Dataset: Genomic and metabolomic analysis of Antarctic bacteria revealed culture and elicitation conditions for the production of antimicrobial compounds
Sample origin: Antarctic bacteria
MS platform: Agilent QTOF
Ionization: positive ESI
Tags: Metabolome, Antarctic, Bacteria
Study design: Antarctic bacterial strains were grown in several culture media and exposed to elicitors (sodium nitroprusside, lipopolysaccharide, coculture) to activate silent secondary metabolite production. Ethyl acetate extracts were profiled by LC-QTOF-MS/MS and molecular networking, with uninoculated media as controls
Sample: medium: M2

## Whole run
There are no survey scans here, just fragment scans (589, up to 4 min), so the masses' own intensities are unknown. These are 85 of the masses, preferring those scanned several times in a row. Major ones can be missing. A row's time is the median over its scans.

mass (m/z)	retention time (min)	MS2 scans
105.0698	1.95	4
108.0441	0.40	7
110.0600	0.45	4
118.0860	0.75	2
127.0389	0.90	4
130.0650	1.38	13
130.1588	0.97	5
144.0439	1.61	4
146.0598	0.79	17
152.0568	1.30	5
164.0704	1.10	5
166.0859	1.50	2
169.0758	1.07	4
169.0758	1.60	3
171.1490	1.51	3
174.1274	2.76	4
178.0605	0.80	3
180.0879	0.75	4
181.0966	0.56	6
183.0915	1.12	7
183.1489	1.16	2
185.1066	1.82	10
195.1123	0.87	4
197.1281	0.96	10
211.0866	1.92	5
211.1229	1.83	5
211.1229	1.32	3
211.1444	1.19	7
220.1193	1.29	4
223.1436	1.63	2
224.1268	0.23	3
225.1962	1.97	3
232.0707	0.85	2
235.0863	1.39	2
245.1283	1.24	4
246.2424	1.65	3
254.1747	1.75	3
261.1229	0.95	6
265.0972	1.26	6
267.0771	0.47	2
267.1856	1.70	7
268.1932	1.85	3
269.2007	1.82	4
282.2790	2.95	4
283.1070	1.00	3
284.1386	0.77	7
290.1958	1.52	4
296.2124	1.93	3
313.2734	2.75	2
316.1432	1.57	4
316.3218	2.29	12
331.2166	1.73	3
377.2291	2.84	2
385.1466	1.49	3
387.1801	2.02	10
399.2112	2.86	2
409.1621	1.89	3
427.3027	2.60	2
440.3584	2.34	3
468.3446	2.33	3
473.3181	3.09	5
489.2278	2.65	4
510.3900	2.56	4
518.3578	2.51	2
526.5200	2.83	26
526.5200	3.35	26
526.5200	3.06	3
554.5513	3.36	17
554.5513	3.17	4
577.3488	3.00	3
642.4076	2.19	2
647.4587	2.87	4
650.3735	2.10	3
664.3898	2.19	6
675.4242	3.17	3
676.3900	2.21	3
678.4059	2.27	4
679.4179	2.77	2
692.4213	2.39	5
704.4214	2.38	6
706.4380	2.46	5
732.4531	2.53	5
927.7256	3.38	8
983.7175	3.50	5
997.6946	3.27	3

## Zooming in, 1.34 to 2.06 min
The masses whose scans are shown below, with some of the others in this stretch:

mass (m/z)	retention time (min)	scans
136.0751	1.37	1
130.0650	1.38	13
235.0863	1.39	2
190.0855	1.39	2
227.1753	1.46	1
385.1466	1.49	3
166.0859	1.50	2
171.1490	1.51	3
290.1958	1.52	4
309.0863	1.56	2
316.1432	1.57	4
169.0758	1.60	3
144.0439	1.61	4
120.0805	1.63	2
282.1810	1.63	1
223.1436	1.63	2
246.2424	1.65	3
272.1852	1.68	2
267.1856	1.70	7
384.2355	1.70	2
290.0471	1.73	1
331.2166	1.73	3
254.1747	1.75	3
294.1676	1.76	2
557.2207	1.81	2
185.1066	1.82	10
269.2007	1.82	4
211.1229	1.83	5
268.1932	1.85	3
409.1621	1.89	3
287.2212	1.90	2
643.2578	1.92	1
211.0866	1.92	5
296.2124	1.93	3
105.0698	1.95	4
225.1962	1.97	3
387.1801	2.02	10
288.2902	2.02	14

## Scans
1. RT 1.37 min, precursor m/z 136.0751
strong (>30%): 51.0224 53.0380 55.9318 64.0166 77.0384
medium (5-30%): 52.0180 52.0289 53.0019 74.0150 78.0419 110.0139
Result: Composition C8H10NO+; not identified further. (p = 1.00).
Annotated peaks:
  51.0224 C4H3+ (loss of C4H7NO)
  52.0180 C3H2N+ (loss of C5H8O)
  53.0019 C3HO+ (loss of C5H9N)
  53.0380 C4H5+ (loss of C4H5NO)
  64.0166 C4H2N+ (loss of C4H8O)
  77.0384 C6H5+ (loss of C2H5NO)

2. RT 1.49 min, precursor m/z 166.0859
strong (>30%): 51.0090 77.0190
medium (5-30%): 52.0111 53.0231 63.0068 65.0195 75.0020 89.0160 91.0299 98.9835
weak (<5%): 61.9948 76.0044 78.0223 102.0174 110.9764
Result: C9H12NO2+; most likely C9H11NO2 as [M+H]+. No structure assigned. (p = 0.90).
Ranked candidates for C9H11NO2 [M+H]+:
  17% 4-(Dimethylamino)benzoic acid, CN(C)c1ccc(C(=O)O)cc1
  11% Phenylalanine, NC(Cc1ccccc1)C(=O)O
  3% Methyl 2-(methylamino)benzoate, CNc1ccccc1C(=O)OC
  69% not listed

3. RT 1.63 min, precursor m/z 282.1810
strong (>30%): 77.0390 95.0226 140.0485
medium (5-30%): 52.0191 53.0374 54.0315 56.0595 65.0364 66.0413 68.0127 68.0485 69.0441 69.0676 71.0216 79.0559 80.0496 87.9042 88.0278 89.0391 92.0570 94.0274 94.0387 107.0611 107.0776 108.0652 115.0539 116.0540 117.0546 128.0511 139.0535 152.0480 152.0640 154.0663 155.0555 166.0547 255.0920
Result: Low-mass fragments fit 108.0652 C3H10NO3+, 89.0391 C7H5+, 80.0496 C5H6N+, 77.0390 C6H5+, 69.0441 C3H5N2+, 68.0127 C3H2NO+, 52.0191 C3H2N+. No formula scored well. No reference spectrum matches.

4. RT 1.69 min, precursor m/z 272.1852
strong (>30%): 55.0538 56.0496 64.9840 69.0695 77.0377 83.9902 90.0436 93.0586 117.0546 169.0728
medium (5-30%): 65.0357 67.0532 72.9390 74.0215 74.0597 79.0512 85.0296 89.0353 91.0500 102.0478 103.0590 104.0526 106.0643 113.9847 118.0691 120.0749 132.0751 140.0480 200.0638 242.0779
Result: Best ion formula, uncertain: C14H26NO4+. (p = 0.87).
Annotated peaks:
  55.0538 C4H7+
  56.0496 C3H6N+
  67.0532 C5H7+
  69.0695 C5H9+
  74.0597 C3H8NO+
  77.0377 C6H5+
  85.0296 C4H5O2+
  106.0643 C7H8N+
  117.0546 C5H9O3+

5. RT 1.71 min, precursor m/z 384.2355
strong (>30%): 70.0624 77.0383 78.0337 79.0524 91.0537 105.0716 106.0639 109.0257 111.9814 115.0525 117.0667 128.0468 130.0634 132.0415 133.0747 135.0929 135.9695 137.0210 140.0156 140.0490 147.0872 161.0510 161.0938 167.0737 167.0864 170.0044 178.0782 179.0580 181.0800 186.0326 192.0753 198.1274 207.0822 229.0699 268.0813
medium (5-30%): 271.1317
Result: Low-mass fragments fit 78.0337 C5H4N+. No formula scored well. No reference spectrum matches.

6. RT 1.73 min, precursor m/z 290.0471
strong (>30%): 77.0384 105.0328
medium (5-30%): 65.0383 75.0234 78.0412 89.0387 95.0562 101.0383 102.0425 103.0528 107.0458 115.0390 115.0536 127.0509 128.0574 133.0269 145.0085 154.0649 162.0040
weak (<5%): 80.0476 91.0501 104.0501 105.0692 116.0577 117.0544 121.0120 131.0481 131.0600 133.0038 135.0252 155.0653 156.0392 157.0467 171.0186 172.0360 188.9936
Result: Best ion formula, uncertain: C14H12NO4S+. (p = 0.60).
Annotated peaks:
  65.0383 C5H5+
  77.0384 C6H5+
  89.0387 C7H5+
  101.0383 C8H5+
  103.0528 C8H7+
  104.0501 C7H6N+
  105.0328 C7H5O+
  115.0390 C5H7O3+
  115.0536 C9H7+
  131.0481 C9H7O+
  133.0269 C8H5O2+
  135.0252 C8H7S+
  145.0085 C9H5S+
  154.0649 C11H8N+

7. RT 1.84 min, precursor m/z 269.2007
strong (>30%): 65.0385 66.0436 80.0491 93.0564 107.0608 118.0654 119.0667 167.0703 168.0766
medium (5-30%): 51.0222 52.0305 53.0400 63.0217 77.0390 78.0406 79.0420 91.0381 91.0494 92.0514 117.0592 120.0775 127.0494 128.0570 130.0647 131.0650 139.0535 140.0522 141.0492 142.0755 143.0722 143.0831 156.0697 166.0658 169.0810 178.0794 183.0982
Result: C18H25N2+; most likely C18H24N2 as [M+H]+. No structure assigned. (p = 0.95).
Ranked candidates for C18H24N2 [M+H]+:
  25% 6PPD, CC(C)CC(C)Nc1ccc(Nc2ccccc2)cc1
  12% 4-N-hexan-2-yl-1-N-phenylbenzene-1,4-diamine, CCCCC(C)Nc1ccc(Nc2ccccc2)cc1
  63% not listed
Annotated peaks:
  51.0222 C4H3+
  53.0400 C4H5+
  63.0217 C5H3+
  65.0385 C5H5+
  77.0390 C6H5+
  80.0491 C5H6N+
  107.0608 C6H7N2+
  118.0654 C8H8N+
  130.0647 C9H8N+
  139.0535 C11H7+

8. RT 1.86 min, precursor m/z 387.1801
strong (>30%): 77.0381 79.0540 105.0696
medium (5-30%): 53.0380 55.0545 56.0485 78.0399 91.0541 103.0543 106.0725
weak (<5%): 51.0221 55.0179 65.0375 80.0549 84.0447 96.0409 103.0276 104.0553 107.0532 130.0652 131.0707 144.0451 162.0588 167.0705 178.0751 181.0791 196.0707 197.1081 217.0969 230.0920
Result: Best formula C22H26O6 as [M+H]+; not identified further.
Annotated peaks:
  53.0380 C4H5+
  55.0545 C4H7+
  77.0381 C6H5+
  79.0540 C6H7+
  91.0541 C7H7+
  103.0543 C8H7+
  105.0696 C8H9+

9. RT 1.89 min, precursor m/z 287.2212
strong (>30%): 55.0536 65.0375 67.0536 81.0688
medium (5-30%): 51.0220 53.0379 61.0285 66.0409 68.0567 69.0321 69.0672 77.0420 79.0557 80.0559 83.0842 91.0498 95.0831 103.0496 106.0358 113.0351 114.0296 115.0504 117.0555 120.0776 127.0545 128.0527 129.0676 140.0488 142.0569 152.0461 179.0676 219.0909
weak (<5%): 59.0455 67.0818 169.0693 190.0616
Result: Composition C16H31O4+; not identified further. (p = 0.95).
Annotated peaks:
  51.0220 C4H3+
  53.0379 C4H5+
  55.0536 C4H7+
  61.0285 C2H5O2+
  65.0375 C5H5+
  67.0536 C5H7+
  69.0321 C4H5O+
  81.0688 C6H9+
  83.0842 C6H11+
  117.0555 C5H9O3+

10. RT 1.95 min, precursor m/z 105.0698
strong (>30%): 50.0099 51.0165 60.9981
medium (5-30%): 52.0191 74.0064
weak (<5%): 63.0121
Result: Composition C8H9+; not identified further. Some main peaks are unassigned, so the spectrum may be mixed.

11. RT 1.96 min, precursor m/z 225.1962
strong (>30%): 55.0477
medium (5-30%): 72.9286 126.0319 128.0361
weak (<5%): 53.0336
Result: Composition C13H25N2O+; not identified further. This scan alone may not settle the call. Some main peaks are unassigned, so the spectrum may be mixed.

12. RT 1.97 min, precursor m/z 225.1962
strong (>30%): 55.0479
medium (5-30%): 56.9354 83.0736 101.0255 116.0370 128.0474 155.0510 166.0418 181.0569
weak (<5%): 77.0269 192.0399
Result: Composition C13H25N2O+; not identified further. This scan alone may not settle the call. Some main peaks are unassigned, so the spectrum may be mixed.

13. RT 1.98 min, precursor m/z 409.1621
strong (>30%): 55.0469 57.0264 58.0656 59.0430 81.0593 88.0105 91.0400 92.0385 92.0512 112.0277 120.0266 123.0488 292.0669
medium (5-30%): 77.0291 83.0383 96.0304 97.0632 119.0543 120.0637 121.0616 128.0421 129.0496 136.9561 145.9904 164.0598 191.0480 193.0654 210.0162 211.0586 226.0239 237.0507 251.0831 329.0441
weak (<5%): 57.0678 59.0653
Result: Low-mass fragments fit 120.0637 C4H10NO3+, 58.0656 C3H8N+. No formula scored well. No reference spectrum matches.

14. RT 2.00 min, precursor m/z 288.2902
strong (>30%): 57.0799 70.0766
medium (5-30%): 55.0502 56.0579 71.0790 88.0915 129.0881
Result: Best ion formula, uncertain: C17H38NO2+. This scan alone may not settle the call. (p = 0.84).
Ranked candidates for C17H34O2 [M+NH4]+:
  23% Isopropyl myristate, CCCCCCCCCCCCCC(=O)OC(C)C
  77% not listed

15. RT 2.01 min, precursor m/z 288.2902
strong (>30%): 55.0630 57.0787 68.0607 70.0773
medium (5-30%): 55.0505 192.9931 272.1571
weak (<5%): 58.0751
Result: Best ion formula, uncertain: C17H38NO2+. This scan alone may not settle the call. Some main peaks are unassigned, so the spectrum may be mixed.

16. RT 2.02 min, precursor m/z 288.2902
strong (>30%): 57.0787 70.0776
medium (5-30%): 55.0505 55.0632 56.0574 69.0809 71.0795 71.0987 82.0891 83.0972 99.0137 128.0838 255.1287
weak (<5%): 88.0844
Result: Best ion formula, uncertain: C17H38NO2+. This scan alone may not settle the call. Some main peaks are unassigned, so the spectrum may be mixed.

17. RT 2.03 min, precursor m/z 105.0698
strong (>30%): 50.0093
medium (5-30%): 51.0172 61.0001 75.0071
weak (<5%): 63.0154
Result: Composition C8H9+; not identified further. Some main peaks are unassigned, so the spectrum may be mixed.

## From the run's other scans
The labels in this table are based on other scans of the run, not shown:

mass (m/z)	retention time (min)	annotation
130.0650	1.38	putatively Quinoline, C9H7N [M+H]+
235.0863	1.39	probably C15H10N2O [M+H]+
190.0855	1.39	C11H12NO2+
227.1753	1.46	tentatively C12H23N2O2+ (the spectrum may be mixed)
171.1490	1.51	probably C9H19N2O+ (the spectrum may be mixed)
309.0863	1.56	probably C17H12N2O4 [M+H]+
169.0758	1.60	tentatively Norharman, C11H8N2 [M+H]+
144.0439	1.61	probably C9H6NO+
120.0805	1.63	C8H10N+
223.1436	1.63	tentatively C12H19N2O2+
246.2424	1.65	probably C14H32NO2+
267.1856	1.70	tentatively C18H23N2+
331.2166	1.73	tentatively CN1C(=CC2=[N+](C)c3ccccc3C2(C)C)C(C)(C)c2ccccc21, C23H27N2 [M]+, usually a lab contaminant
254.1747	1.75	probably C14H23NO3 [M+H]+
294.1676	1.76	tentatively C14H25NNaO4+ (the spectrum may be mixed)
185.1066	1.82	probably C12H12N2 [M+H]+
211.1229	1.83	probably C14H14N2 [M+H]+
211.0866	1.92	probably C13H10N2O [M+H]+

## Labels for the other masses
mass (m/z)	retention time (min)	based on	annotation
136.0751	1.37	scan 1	C8H10NO+
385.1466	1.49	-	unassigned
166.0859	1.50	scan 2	probably C9H11NO2 [M+H]+
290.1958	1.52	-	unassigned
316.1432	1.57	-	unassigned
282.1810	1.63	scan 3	unassigned
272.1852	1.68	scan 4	tentatively C14H26NO4+
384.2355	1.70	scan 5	unassigned
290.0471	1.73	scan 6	tentatively C14H12NO4S+
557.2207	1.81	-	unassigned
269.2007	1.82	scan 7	probably C18H24N2 [M+H]+
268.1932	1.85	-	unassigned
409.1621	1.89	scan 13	unassigned
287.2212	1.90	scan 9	C16H31O4+
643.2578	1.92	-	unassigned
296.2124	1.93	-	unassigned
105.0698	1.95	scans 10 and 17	probably C8H9+ (the spectrum may be mixed)
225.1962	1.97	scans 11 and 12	probably C13H25N2O+ (the spectrum may be mixed)
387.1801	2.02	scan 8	probably C22H26O6 [M+H]+
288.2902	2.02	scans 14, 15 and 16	tentatively C17H38NO2+